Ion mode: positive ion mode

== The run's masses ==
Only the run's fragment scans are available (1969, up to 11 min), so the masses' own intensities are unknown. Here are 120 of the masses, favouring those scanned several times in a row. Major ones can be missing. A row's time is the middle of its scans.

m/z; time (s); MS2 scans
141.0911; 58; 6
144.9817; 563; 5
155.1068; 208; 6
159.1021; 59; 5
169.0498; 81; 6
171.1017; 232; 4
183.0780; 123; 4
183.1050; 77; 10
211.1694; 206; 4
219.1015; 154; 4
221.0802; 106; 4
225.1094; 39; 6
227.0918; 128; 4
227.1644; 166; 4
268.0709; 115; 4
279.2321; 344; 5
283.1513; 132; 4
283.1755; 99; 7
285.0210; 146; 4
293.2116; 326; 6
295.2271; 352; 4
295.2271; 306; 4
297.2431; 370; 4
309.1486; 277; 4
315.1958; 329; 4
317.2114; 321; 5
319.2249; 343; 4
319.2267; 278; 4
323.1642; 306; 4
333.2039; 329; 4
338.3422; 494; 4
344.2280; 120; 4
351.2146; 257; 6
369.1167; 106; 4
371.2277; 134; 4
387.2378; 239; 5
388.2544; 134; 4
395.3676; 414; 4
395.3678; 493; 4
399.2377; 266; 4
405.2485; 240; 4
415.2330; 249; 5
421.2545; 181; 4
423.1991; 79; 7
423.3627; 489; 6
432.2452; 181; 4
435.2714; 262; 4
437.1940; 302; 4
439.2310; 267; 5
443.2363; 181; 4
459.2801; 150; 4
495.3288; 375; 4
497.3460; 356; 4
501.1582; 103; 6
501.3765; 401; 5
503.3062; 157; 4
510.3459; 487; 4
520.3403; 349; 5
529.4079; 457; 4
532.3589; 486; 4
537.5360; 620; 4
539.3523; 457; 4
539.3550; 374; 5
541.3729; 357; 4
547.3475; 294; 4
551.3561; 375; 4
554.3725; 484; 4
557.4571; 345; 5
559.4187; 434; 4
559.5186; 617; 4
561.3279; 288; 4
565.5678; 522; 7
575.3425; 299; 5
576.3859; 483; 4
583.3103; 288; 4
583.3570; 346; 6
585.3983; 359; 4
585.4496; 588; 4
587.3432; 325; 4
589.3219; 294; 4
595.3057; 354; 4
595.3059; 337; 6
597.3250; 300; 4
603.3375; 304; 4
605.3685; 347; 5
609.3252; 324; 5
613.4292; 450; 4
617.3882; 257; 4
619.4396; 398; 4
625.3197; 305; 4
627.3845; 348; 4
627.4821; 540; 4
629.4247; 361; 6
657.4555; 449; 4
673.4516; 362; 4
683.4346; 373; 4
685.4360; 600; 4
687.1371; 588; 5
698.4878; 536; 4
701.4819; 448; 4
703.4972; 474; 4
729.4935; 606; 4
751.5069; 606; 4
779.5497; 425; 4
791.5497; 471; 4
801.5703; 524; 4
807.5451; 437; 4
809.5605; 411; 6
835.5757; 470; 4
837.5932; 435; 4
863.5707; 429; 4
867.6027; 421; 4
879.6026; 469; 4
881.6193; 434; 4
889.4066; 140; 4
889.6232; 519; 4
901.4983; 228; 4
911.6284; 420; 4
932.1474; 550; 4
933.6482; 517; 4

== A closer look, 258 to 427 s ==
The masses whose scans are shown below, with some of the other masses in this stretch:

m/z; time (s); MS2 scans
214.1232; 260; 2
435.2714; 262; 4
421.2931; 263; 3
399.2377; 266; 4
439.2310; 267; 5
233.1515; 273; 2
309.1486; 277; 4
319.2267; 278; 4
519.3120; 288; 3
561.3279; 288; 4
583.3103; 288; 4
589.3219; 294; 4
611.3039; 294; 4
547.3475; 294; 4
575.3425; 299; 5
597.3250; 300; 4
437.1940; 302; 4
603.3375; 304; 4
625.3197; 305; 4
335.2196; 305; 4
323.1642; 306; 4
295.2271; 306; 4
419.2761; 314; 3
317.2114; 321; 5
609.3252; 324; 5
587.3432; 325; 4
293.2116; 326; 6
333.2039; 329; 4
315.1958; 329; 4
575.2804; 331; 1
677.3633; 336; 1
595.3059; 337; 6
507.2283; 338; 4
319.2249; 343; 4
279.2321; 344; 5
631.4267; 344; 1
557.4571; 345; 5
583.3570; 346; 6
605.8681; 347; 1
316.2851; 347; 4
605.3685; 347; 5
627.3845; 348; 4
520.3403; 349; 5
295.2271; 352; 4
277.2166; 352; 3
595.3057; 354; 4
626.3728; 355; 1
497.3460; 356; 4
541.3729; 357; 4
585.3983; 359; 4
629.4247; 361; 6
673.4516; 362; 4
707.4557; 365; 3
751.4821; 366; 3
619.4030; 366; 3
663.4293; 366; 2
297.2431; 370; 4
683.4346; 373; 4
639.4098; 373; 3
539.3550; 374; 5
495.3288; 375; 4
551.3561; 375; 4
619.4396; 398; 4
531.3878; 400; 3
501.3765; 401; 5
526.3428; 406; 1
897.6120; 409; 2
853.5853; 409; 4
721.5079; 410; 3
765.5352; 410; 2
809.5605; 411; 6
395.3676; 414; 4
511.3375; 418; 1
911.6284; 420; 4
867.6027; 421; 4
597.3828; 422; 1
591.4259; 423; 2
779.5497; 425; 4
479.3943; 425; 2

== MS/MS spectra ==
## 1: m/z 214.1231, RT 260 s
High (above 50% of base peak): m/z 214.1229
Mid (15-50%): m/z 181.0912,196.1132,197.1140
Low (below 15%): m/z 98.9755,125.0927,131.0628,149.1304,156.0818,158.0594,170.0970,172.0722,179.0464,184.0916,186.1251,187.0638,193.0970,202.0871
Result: Ion formula probably C14H16NO+.

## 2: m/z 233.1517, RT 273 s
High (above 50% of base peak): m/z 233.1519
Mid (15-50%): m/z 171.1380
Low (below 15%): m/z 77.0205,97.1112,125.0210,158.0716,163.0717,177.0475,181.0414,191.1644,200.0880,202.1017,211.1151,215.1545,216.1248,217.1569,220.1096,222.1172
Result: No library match. No confident formula. Mass differences fit NH3 to 216.1248. Fragments with one fitting formula: 171.1380 C10H19O2+.

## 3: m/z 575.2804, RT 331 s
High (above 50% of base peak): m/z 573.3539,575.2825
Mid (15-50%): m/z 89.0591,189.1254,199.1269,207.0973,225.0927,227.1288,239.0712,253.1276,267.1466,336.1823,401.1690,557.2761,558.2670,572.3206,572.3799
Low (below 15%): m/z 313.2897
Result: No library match. No confident formula. Fragments with one fitting formula: 89.0591 C4H9O2+. Often a marker: 89.0591 (polyethylene glycol unit); isomers are possible.

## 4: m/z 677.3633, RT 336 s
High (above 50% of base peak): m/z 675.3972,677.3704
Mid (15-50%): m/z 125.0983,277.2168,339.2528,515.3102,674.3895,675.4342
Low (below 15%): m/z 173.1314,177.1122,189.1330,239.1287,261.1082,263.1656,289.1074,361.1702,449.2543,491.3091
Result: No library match. No confident formula. Mass differences fit C6H10O5 to 515.3102.

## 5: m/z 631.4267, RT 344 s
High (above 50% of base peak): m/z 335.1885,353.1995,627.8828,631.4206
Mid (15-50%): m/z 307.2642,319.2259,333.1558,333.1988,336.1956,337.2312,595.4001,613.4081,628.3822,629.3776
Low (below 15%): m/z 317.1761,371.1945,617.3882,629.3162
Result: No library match. No confident formula.

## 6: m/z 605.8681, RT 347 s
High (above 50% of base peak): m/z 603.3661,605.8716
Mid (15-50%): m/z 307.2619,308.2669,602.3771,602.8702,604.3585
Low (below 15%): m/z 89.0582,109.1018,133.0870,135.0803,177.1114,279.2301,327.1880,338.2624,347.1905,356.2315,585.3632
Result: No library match. No confident formula. Fragments with one fitting formula: 109.1018 C8H13+.

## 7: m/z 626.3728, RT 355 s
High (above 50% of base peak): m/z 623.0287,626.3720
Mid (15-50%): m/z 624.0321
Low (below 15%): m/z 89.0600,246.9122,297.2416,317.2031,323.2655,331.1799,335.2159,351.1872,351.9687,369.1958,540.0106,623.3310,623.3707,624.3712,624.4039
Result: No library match. No confident formula. Fragments with one fitting formula: 89.0600 C4H9O2+.

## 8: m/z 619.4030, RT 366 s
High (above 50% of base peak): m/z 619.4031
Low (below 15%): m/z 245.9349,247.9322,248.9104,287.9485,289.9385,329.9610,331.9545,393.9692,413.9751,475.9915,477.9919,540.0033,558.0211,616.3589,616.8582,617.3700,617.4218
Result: Ion formula probably C30H60NaO11+. This scan alone may not settle the call.

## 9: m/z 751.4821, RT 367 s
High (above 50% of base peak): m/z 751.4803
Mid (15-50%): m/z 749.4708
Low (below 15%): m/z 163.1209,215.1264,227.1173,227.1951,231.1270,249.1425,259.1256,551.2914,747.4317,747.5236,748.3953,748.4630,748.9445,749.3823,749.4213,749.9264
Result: Ion formula probably C36H72NaO14+. This scan alone may not settle the call.

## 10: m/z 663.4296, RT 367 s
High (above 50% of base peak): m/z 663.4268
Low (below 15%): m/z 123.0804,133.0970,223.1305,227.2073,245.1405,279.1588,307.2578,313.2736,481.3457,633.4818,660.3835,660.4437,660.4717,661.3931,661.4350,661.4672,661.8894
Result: Ion formula probably C32H64NaO12+. Another ion of the same compound would help confirm this.

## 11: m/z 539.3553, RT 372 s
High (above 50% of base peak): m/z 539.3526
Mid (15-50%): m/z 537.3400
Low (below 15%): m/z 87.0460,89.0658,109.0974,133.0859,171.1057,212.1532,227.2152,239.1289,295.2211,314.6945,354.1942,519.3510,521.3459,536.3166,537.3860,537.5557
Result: Ion formula probably C28H52NaO8+.

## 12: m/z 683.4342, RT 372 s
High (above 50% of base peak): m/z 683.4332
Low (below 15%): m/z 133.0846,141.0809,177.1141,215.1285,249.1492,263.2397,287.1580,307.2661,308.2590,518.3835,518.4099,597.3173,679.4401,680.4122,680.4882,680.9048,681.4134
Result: Ion formula probably C37H63O11+. This scan alone may not settle the call.

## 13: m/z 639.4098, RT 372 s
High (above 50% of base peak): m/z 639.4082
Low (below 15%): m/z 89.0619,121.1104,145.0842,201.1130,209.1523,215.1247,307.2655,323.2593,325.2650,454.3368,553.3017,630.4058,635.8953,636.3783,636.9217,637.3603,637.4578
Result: Ion formula probably C33H60NaO10+. This scan alone may not settle the call.

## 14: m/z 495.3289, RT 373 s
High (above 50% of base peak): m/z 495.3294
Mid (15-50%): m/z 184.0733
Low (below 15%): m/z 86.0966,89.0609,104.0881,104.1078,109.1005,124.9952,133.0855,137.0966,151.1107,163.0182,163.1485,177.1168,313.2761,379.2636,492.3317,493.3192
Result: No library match. No confident formula. Fragments with one fitting formula: 163.1485 C12H19+, 137.0966 C9H13O+, 109.1005 C8H13+, 104.1078 C5H14NO+, 86.0966 C5H12N+. Often a marker: 104.1078 (choline); isomers are possible.

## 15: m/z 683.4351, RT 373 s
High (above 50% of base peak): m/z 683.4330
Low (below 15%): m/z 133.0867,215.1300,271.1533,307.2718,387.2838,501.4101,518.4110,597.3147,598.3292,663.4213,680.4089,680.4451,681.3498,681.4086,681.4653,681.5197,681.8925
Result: Ion formula probably C37H63O11+. This scan alone may not settle the call.

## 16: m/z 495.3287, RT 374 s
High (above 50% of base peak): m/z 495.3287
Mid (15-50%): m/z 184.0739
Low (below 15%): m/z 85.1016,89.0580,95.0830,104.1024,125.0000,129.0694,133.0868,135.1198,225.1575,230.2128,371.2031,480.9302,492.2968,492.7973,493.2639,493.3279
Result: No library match. No confident formula. Fragments with one fitting formula: 129.0694 C10H9+, 85.1016 C6H13+.

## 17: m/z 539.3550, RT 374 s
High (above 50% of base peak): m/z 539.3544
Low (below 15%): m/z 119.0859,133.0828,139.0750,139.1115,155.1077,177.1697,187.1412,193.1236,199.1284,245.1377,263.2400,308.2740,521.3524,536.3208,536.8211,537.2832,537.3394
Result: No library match. No confident formula. Fragments with one fitting formula: 119.0859 C9H11+.

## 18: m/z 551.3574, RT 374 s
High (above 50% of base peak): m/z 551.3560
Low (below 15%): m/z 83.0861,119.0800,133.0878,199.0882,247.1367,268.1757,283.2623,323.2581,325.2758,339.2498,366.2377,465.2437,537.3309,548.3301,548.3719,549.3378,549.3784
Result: Ion formula probably C29H52NaO8+. Another ion of the same compound would help confirm this.

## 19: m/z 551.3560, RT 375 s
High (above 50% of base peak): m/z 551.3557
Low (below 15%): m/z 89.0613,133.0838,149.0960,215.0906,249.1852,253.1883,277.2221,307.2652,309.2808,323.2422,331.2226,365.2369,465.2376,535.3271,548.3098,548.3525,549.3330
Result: Ion formula probably C29H52NaO8+. Another ion of the same compound would help confirm this.

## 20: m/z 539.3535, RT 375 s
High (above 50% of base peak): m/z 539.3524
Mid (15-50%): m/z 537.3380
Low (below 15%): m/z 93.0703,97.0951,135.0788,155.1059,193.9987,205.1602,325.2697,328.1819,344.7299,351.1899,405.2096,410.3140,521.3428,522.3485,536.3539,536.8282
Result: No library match. No confident formula. Mass differences fit H2O to 521.3428. Fragments with one fitting formula: 93.0703 C7H9+.

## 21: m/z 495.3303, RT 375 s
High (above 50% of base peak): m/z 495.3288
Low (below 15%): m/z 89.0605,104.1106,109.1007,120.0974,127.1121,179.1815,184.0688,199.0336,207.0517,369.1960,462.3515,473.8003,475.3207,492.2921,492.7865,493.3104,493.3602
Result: Ion formula probably C24H43N6O5+. The call may need more than this one scan.

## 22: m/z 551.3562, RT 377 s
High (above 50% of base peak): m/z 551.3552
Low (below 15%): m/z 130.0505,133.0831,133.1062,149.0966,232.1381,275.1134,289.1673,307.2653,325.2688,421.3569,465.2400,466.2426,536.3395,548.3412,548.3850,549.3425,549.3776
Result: Ion formula probably C29H52NaO8+. Another ion of the same compound would help confirm this.

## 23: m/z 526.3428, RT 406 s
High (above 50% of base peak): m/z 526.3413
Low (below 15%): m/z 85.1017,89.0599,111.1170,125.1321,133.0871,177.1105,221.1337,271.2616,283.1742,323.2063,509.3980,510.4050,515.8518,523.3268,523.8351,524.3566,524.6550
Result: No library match. No confident formula. Fragments with one fitting formula: 125.1321 C9H17+, 111.1170 C8H15+, 89.0599 C4H9O2+, 85.1017 C6H13+. Often a marker: 89.0599 (polyethylene glycol unit); isomers are possible.

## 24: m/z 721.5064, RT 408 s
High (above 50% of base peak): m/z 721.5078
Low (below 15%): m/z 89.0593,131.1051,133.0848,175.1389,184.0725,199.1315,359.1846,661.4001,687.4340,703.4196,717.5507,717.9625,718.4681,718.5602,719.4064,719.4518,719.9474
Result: Ion formula probably C36H74NaO12+. Another ion of the same compound would help confirm this.

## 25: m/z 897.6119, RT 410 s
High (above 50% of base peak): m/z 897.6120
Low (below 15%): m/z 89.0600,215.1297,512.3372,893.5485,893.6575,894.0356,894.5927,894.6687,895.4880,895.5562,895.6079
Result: Ion formula probably C44H90NaO16+. Another ion of the same compound would help confirm this.

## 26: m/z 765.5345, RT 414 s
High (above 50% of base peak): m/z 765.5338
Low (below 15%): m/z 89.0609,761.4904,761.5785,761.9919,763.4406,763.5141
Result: Ion formula probably C38H78NaO13+. Another ion of the same compound would help confirm this.

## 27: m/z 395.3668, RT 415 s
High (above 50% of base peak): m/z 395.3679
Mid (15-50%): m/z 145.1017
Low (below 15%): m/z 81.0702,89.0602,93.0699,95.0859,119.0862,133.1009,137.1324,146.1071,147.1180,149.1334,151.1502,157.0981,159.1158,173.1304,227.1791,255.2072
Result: Ion formula probably C29H47+.

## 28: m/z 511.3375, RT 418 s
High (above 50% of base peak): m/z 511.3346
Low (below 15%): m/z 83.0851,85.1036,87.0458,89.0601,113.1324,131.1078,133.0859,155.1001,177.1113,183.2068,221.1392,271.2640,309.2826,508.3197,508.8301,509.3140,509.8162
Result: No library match. No confident formula. Fragments with one fitting formula: 133.0859 C6H13O3+, 113.1324 C8H17+, 89.0601 C4H9O2+, 83.0851 C6H11+. Often a marker: 133.0859 (polyethylene glycol unit), 89.0601 (polyethylene glycol unit); isomers are possible.

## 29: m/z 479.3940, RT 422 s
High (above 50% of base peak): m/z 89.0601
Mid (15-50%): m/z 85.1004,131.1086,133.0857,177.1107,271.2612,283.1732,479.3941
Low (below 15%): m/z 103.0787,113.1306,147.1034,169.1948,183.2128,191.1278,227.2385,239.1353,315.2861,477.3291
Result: C26H55O7+; most likely C26H54O7 as [M+H]+. No structure assigned. This scan alone may not settle the call.
Structure candidates for C26H54O7 [M+H]+, most likely first:
- 3,6,9,12,15,18-Hexaoxadotriacontan-1-ol, CCCCCCCCCCCCCCOCCOCCOCCOCCOCCOCCO 0.28
- CCCCCCCCCCOCCOCCOCCOCCOCCOCCCCCCO 0.03
- something else 0.69
Annotated peaks:
- 85.1004 C6H13+
- 169.1948 C12H25+
- 191.1278 C9H19O4+
- 479.3941 precursor

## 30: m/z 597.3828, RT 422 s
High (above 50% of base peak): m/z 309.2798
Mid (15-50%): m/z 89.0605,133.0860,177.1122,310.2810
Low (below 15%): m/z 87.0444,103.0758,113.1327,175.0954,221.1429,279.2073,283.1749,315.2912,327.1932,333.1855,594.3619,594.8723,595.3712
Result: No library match. No confident formula. Fragments with one fitting formula: 133.0860 C6H13O3+, 113.1327 C8H17+, 103.0758 C5H11O2+, 89.0605 C4H9O2+, 87.0444 C4H7O2+. Often a marker: 133.0860 (polyethylene glycol unit), 89.0605 (polyethylene glycol unit); isomers are possible.

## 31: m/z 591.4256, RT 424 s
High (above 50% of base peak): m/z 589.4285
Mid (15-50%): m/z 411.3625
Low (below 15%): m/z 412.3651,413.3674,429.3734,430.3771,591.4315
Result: C35H59O7+; most likely C35H58O7 as [M+H]+. No structure assigned. Much of the strong signal is not assigned to this ion.

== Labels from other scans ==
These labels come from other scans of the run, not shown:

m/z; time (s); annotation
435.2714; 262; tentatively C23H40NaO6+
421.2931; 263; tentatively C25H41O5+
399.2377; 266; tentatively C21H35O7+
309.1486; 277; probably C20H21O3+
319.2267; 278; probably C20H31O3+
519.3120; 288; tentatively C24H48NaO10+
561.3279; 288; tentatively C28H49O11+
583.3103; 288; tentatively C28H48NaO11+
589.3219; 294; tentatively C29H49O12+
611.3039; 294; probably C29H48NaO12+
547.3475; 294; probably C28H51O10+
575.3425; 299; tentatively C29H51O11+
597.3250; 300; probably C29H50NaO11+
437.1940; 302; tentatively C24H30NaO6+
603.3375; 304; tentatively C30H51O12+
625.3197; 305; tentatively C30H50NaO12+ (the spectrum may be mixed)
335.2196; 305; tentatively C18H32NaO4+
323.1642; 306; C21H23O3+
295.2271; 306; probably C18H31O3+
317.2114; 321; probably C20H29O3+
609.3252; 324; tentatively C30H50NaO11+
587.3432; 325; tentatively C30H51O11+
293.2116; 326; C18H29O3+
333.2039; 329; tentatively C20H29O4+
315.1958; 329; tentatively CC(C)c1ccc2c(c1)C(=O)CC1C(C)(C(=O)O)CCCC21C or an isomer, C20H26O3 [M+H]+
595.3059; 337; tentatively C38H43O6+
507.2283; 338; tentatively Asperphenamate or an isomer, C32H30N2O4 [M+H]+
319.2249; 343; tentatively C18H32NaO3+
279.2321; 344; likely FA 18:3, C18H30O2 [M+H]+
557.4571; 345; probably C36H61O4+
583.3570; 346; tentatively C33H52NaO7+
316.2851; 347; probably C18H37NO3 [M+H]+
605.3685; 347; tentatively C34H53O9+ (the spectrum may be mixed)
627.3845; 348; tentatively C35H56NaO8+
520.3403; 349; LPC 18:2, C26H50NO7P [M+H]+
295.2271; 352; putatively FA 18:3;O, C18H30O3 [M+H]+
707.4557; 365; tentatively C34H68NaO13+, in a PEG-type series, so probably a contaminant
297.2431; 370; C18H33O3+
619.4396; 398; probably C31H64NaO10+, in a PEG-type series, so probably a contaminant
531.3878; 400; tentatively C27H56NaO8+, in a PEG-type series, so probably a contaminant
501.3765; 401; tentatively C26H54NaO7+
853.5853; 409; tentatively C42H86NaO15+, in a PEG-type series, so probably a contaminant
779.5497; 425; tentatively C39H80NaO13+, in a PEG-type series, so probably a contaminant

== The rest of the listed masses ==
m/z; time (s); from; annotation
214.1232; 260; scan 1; tentatively C14H16NO+
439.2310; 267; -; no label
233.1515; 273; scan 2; no label
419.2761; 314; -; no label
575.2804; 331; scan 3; no label
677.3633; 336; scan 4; no label
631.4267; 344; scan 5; no label
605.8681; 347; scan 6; no label
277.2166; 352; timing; probably [M+H-H2O]+ of the molecule that gives 295.2271 (putatively FA 18:3;O)
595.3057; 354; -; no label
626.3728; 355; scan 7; no label
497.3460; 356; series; likely an ethoxylated polymer, one of a series with steps of C2H4O
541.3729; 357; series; likely an ethoxylated polymer, one of a series with steps of C2H4O
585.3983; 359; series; likely an ethoxylated polymer, one of a series with steps of C2H4O
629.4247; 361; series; likely an ethoxylated polymer, one of a series with steps of C2H4O
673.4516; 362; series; likely an ethoxylated polymer, one of a series with steps of C2H4O
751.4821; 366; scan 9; tentatively C36H72NaO14+, in a PEG-type series, so probably a contaminant
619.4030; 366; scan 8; tentatively C30H60NaO11+, in a PEG-type series, so probably a contaminant
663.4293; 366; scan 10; tentatively C32H64NaO12+, in a PEG-type series, so probably a contaminant
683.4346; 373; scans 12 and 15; tentatively C37H63O11+
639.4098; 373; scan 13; tentatively C33H60NaO10+
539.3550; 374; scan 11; tentatively C28H52NaO8+
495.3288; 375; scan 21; tentatively C24H43N6O5+
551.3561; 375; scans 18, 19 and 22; tentatively C29H52NaO8+
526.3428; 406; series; likely an ethoxylated polymer, one of a series with steps of C2H4O
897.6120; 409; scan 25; tentatively C44H90NaO16+, in a PEG-type series, so probably a contaminant
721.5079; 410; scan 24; tentatively C36H74NaO12+, in a PEG-type series, so probably a contaminant
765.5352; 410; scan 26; tentatively C38H78NaO13+, in a PEG-type series, so probably a contaminant
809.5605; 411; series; likely an ethoxylated polymer, one of a series with steps of C2H4O
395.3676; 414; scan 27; tentatively C29H47+
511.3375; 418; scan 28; no label
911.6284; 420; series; likely an ethoxylated polymer, one of a series with steps of C2H4O
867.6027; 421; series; likely an ethoxylated polymer, one of a series with steps of C2H4O
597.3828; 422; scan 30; no label
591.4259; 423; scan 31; probably C35H58O7 [M+H]+ (the spectrum may be mixed)
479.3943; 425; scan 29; probably C26H54O7 [M+H]+, in a PEG-type series, so probably a contaminant

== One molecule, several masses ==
- At 352 s, 2 masses probably come from one molecule, putatively FA 18:3;O (C18H30O3): 295.2271 [M+H]+ and 277.2166 [M+H-H2O]+.